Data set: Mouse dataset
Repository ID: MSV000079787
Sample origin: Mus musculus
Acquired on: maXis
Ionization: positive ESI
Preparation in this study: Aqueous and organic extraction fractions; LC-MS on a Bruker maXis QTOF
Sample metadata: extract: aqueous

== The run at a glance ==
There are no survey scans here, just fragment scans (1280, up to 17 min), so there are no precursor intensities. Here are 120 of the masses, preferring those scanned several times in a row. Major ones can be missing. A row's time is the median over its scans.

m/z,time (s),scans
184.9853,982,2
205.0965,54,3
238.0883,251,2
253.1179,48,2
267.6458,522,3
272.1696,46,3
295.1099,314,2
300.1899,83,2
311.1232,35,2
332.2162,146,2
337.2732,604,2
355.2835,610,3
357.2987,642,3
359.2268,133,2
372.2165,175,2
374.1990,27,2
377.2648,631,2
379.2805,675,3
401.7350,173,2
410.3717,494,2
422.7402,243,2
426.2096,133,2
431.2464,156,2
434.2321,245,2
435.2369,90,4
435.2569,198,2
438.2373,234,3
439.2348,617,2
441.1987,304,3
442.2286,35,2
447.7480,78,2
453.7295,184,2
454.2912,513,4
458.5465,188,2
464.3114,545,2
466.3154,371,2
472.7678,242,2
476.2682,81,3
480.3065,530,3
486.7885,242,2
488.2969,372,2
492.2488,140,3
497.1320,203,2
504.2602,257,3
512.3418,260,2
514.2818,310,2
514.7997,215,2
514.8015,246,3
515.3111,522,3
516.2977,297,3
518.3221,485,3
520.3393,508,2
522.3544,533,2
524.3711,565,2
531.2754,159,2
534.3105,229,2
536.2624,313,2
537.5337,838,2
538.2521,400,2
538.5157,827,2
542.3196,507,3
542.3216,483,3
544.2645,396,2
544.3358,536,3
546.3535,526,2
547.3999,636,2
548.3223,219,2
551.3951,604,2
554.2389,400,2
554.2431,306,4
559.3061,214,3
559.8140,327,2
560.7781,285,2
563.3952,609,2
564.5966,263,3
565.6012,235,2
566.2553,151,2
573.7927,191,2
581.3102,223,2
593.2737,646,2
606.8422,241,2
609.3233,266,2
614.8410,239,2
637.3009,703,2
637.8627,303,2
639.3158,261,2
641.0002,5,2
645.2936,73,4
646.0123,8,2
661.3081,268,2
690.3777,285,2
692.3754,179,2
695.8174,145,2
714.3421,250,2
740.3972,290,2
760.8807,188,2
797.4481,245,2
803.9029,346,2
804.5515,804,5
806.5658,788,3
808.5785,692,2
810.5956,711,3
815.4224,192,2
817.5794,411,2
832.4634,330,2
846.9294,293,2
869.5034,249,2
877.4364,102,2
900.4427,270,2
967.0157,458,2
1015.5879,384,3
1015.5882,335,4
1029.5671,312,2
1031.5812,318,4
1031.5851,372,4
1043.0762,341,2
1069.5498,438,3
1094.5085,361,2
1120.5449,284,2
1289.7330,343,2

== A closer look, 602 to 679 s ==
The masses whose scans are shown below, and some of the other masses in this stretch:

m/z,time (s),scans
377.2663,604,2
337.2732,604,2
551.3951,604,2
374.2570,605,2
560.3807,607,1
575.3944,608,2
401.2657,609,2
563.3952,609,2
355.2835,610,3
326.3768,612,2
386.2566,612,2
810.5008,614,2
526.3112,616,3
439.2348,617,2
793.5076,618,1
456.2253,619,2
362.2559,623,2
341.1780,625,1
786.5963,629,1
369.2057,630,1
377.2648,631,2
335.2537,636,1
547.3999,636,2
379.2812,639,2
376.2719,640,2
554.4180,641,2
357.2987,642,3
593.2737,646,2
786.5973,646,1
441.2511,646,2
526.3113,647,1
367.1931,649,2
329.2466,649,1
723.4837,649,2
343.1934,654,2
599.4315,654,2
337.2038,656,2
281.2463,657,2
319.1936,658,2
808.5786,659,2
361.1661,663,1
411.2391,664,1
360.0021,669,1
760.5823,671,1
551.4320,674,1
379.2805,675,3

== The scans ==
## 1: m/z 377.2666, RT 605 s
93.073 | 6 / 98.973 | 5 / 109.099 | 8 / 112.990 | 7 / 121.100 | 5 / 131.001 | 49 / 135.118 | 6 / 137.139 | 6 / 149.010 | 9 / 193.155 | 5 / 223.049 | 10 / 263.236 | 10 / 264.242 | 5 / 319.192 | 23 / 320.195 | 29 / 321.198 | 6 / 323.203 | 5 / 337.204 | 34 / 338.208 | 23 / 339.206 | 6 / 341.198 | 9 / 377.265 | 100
Ion formula probably C23H37O4+. This scan alone may not settle the call. Much of the strong signal is not assigned to this ion.

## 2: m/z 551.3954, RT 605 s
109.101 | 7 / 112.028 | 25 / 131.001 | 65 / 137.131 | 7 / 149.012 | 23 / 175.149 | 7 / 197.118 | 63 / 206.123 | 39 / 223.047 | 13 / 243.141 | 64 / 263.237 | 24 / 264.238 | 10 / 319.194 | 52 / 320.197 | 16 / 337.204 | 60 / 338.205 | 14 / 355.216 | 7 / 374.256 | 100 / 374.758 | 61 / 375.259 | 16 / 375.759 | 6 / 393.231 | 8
Fragments with one fitting formula: 109.101 C8H13+.

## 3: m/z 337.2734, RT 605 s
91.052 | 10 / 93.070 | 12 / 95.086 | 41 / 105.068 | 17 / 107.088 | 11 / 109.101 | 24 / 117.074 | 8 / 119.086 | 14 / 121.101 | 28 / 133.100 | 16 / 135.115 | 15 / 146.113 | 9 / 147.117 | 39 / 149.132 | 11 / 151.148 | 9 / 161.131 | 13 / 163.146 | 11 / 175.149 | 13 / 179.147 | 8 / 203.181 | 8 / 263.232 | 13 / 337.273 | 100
A weak lead: MG 18:2, C21H38O4, [M+H-H2O]+. This scan alone may not settle the call.
Fragment ions:
- 337.273 precursor
- 161.131 C12H17+ (C9H20O3 lost)
- 151.148 C11H19+ (C10H18O3 lost)
- 149.132 C11H17+ (C10H20O3 lost)
- 147.117 C11H15+ (C10H22O3 lost)
- 133.100 C10H13+
- 121.101 C9H13+
- 119.086 C9H11+
- 109.101 C8H13+
- 95.086 C7H11+
- 93.070 C7H9+

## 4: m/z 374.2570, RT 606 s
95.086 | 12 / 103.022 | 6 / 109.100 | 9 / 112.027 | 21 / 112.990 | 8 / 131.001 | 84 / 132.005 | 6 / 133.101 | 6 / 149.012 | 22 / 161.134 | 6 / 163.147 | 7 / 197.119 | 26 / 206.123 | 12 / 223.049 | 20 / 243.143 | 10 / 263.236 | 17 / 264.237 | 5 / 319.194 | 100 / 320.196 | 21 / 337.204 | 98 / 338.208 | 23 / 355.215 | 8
Fragments with one fitting formula: 163.147 C12H19+, 133.101 C10H13+, 109.100 C8H13+, 95.086 C7H11+.

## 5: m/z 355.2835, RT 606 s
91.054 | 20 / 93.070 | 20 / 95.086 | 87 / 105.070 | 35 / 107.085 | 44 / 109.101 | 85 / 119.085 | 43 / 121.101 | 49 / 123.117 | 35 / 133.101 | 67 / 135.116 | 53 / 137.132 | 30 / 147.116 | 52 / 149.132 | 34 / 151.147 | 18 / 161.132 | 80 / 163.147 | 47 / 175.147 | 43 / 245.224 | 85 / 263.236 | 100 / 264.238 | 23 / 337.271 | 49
C21H39O4+; most likely C21H38O4 as [M+H]+. No structure assigned.
Fragment ions:
- 337.271 C21H37O3+ (H2O lost)
- 263.236 C18H31O+ (C3H8O3 lost)
- 245.224 C18H29+
- 175.147 C13H19+
- 163.147 C12H19+ (C9H20O4 lost)
- 161.132 C12H17+
- 151.147 C11H19+
- 149.132 C11H17+
- 147.116 C11H15+
- 137.132 C10H17+
- 135.116 C10H15+
- 133.101 C10H13+
- 123.117 C9H15+
- 121.101 C9H13+
- 119.085 C9H11+
- 109.101 C8H13+
- 107.085 C8H11+
- 105.070 C8H9+
- 95.086 C7H11+
- 93.070 C7H9+
- 91.054 C7H7+

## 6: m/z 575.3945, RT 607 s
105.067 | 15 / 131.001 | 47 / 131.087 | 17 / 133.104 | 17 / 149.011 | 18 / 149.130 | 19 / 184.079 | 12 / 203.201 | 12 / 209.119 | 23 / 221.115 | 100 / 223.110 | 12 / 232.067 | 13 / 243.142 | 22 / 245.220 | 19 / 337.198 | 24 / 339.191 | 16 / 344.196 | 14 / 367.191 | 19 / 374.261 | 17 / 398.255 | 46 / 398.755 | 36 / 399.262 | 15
No confident match or formula.

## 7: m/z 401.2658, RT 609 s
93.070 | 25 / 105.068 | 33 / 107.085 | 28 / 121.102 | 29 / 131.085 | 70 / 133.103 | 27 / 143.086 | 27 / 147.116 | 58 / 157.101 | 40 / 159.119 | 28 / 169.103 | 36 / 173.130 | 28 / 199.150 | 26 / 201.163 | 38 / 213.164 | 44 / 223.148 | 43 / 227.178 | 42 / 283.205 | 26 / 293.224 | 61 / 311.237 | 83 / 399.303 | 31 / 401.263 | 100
Fragments with one fitting formula: 147.116 C11H15+, 131.085 C10H11+, 107.085 C8H11+.

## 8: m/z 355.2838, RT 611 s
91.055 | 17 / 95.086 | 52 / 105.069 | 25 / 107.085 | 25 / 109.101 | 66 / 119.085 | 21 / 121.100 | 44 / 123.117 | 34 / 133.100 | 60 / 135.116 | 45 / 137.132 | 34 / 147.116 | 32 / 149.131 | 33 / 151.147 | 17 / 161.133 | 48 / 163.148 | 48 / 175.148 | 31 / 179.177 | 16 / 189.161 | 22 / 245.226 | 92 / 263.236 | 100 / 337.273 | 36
C21H39O4+; most likely C21H38O4 as [M+H]+. No structure assigned.
Fragment ions:
- 337.273 C21H37O3+ (H2O lost)
- 263.236 C18H31O+ (C3H8O3 lost)
- 245.226 C18H29+
- 175.148 C13H19+
- 163.148 C12H19+ (C9H20O4 lost)
- 161.133 C12H17+
- 151.147 C11H19+
- 149.131 C11H17+
- 147.116 C11H15+
- 137.132 C10H17+
- 135.116 C10H15+
- 133.100 C10H13+
- 123.117 C9H15+
- 121.100 C9H13+
- 119.085 C9H11+
- 109.101 C8H13+
- 107.085 C8H11+
- 105.069 C8H9+
- 95.086 C7H11+
- 91.055 C7H7+

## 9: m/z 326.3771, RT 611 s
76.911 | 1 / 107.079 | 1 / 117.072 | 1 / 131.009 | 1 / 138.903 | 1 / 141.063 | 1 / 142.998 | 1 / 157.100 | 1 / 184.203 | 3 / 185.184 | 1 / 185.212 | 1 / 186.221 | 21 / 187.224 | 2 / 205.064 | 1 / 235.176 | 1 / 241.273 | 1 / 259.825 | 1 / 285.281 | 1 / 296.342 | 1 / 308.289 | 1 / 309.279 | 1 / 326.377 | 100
[M]+ of C22H48N; a weak lead is Didecyl-dimethylammonium, CCCCCCCCCC[N+](C)(C)CCCCCCCCCC or something close to it. Likely class: Organonitrogen compounds.
Fragment ions:
- 326.377 precursor
- 186.221 C12H28N+ (C10H20 lost)

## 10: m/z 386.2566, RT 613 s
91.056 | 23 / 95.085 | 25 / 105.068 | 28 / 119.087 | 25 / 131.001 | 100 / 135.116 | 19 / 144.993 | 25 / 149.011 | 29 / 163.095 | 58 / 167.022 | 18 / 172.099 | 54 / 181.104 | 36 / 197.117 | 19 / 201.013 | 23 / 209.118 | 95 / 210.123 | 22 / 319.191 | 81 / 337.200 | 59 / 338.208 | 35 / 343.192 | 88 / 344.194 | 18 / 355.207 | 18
Fragments with one fitting formula: 135.116 C10H15+, 95.085 C7H11+.

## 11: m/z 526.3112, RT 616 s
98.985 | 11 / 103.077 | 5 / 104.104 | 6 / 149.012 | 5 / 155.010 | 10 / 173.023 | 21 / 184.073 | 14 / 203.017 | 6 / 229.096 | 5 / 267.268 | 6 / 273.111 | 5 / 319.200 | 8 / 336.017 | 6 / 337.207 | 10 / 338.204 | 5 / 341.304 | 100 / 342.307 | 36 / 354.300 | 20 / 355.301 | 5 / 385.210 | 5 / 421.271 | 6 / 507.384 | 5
Likely the lipid LPS 18:0 (C24H48NO9P, [M+H]+).
Fragment ions:
- 421.271 C21H42O6P+ (C3H7NO3 lost)
- 354.300 C21H40NO3+ (C3H9O6P lost)
- 341.304 C21H41O3+ (C3H8NO6P lost)
- 273.111 C16H17O4+
- 267.268 C18H35O+
- 184.073 C5H15NO4P+
- 155.010 C3H8O5P+
- 98.985 H4O4P+

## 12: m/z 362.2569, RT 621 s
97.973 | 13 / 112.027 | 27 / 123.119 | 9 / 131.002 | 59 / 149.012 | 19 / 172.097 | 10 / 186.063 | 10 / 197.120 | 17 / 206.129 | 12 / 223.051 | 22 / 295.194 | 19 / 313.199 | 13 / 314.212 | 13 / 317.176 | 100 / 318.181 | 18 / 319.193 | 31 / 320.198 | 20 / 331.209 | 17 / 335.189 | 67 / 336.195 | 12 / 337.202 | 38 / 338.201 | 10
Unknown.

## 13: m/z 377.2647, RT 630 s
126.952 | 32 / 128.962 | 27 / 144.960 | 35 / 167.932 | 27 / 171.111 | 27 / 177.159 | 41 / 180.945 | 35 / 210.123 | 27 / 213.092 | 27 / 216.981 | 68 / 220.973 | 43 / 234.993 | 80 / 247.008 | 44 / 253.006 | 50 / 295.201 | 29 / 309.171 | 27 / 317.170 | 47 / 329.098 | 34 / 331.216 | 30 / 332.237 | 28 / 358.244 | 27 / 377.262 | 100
Ion formula probably C21H38NaO4+. This ion alone may not settle the call. Much of the strong signal is not assigned to this ion.

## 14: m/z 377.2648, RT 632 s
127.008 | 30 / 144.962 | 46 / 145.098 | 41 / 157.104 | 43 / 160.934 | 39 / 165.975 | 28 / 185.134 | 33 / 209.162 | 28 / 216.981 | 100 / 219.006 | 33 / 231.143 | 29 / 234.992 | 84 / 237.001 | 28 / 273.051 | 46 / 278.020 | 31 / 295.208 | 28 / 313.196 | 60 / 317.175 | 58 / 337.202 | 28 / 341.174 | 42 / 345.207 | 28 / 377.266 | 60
Ion formula probably C21H38NaO4+. This ion alone may not settle the call. Much of the strong signal is not assigned to this ion.

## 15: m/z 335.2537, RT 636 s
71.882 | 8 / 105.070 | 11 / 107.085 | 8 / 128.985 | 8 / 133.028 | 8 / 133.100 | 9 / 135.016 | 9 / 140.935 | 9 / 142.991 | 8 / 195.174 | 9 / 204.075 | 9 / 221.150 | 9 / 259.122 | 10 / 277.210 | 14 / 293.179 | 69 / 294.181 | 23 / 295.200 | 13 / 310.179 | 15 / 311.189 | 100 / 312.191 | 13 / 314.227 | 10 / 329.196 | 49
Fragments with one fitting formula: 107.085 C8H11+.

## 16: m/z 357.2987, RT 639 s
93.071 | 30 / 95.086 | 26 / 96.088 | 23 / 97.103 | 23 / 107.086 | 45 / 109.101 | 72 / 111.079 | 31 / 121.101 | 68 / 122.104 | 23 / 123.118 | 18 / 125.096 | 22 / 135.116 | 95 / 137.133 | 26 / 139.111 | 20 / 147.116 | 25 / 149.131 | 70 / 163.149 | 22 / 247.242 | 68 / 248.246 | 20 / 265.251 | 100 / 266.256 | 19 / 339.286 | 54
Composition C21H41O4+; not identified further. This scan alone may not settle the call.
Fragment ions:
- 265.251 C18H33O+ (C3H8O3 lost)
- 149.131 C11H17+
- 147.116 C11H15+
- 139.111 C9H15O+
- 135.116 C10H15+
- 125.096 C8H13O+
- 121.101 C9H13+
- 111.079 C7H11O+
- 109.101 C8H13+
- 95.086 C7H11+

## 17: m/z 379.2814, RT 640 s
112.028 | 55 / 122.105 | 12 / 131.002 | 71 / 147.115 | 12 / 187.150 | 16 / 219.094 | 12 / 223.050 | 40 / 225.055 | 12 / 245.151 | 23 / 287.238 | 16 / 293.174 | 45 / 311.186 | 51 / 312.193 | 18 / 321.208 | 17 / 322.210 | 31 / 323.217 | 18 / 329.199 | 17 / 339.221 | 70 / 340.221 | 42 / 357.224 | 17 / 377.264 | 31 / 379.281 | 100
Ion formula probably C23H39O4+. This scan alone may not settle the call. Much of the strong signal is not assigned to this ion.

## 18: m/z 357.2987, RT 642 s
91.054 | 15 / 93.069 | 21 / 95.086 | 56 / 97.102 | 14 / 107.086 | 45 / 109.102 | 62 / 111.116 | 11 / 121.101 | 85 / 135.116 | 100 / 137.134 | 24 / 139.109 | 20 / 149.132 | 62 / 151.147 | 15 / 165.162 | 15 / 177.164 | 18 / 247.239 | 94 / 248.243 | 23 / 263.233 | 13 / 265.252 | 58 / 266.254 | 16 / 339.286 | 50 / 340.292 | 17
Composition C21H41O4+; not identified further. This scan alone may not settle the call.

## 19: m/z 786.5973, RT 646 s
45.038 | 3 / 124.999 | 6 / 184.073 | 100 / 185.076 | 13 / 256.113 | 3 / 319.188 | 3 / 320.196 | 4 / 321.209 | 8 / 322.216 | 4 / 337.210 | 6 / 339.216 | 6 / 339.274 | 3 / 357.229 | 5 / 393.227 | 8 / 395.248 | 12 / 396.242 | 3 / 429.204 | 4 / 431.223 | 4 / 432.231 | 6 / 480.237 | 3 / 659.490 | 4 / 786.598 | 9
Level 3: PC 36:2 | C44H84NO8P | [M+H]+. Sum composition; the individual chains are not resolved.
Fragment ions:
- 786.598 precursor
- 339.216 C19H31O5+
- 184.073 C5H15NO4P+
- 124.999 C2H6O4P+

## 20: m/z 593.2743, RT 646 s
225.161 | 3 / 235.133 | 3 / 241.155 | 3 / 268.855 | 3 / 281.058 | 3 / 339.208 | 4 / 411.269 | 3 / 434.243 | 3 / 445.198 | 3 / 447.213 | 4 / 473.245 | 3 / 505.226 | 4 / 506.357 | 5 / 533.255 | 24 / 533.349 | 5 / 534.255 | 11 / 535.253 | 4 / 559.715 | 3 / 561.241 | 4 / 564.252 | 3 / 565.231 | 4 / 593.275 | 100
Ion formula probably C35H37N4O5+. This scan alone may not settle the call.

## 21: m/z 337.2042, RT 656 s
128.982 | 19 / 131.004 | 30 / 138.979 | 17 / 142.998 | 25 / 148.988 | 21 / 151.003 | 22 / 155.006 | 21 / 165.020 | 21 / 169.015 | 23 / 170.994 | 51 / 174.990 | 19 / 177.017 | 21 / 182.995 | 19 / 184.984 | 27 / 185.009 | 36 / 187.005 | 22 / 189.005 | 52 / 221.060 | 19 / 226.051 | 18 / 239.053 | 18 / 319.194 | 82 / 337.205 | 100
Precursor loses H2O to 319.194.

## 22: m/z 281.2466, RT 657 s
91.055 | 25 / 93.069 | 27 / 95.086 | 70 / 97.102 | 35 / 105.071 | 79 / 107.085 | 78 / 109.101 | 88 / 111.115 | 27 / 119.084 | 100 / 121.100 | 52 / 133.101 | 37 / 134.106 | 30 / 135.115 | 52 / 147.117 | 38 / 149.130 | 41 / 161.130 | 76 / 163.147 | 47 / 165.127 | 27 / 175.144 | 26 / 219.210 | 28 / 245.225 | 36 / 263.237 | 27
A weak lead: FA 18:2, C18H32O2, [M+H]+.
Fragment ions:
- 245.225 C18H29+ (2 H2O lost)
- 219.210 C16H27+ (C2H6O2 lost)
- 165.127 C11H17O+ (C7H16O lost)
- 163.147 C12H19+ (C6H14O2 lost)
- 147.117 C11H15+
- 135.115 C10H15+ (C8H18O2 lost)
- 133.101 C10H13+
- 121.100 C9H13+ (C9H20O2 lost)
- 119.084 C9H11+
- 111.115 C8H15+ (C10H18O2 lost)
- 109.101 C8H13+ (C10H20O2 lost)
- 107.085 C8H11+ (C10H22O2 lost)
- 95.086 C7H11+ (C11H22O2 lost)
- 93.069 C7H9+ (C11H24O2 lost)

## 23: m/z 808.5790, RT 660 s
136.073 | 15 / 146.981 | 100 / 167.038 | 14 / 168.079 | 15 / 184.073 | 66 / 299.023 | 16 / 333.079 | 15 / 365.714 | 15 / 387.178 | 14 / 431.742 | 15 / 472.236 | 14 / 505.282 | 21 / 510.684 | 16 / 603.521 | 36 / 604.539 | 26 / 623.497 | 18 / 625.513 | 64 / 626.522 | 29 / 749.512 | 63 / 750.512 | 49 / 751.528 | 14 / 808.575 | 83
Ion formula probably C44H84NNaO8P+. Likely class: Glycerophospholipids.
Fragment ions:
- 808.575 precursor
- 750.512 C41H76NaO8P+•
- 168.079 C5H15NO3P+
- 146.981 C2H5NaO4P+
- 136.073 C6H11NNaO+

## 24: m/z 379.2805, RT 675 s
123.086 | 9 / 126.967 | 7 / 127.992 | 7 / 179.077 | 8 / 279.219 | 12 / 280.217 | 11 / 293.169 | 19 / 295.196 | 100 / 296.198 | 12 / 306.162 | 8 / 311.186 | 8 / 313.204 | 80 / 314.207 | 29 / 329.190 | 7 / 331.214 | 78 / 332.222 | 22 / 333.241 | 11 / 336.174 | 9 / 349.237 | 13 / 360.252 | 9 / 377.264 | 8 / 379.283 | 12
Composition C21H40NaO4+; not identified further. This ion alone may not settle the call. Much of the strong signal is not assigned to this ion.

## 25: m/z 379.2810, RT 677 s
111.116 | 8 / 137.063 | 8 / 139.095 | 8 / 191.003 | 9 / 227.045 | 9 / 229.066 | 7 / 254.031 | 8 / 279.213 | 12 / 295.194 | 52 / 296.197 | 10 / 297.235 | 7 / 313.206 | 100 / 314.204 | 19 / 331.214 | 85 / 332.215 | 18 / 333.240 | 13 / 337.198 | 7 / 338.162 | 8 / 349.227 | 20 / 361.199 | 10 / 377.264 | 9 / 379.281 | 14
Composition C21H40NaO4+; not identified further. This ion alone may not settle the call. Much of the strong signal is not assigned to this ion.

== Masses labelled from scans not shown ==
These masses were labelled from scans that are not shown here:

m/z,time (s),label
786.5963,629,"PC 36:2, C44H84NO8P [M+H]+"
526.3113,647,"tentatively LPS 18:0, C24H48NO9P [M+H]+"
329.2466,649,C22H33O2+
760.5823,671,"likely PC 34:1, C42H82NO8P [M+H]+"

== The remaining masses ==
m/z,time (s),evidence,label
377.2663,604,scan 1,tentatively C23H37O4+ (the spectrum may be mixed)
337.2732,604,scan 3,"tentatively MG 18:2, C21H38O4 [M+H-H2O]+"
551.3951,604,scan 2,unknown
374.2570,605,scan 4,unknown
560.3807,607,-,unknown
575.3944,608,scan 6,unknown
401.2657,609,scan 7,unknown
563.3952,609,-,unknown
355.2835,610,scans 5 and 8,probably C21H38O4 [M+H]+
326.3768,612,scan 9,"tentatively Didecyl-dimethylammonium or an isomer, C22H48N [M]+, usually a lab contaminant"
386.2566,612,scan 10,unknown
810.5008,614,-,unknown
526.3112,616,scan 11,"likely LPS 18:0, C24H48NO9P [M+H]+"
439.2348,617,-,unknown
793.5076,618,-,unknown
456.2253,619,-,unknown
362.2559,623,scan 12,unknown
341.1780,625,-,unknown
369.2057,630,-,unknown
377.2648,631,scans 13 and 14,tentatively C21H38NaO4+ (the spectrum may be mixed)
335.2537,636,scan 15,unknown
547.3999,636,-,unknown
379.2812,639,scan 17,tentatively C23H39O4+ (the spectrum may be mixed)
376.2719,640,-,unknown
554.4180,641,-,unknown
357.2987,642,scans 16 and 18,probably C21H41O4+
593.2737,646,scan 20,tentatively C35H37N4O5+
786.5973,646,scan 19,"PC 36:2, C44H84NO8P [M+H]+"
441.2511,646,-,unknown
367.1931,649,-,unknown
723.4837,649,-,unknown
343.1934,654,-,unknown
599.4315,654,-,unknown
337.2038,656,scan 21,unknown
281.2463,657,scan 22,"tentatively FA 18:2, C18H32O2 [M+H]+"
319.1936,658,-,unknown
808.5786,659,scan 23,tentatively C44H84NNaO8P+
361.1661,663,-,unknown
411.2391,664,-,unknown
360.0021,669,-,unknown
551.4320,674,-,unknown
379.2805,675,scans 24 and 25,probably C21H40NaO4+ (the spectrum may be mixed)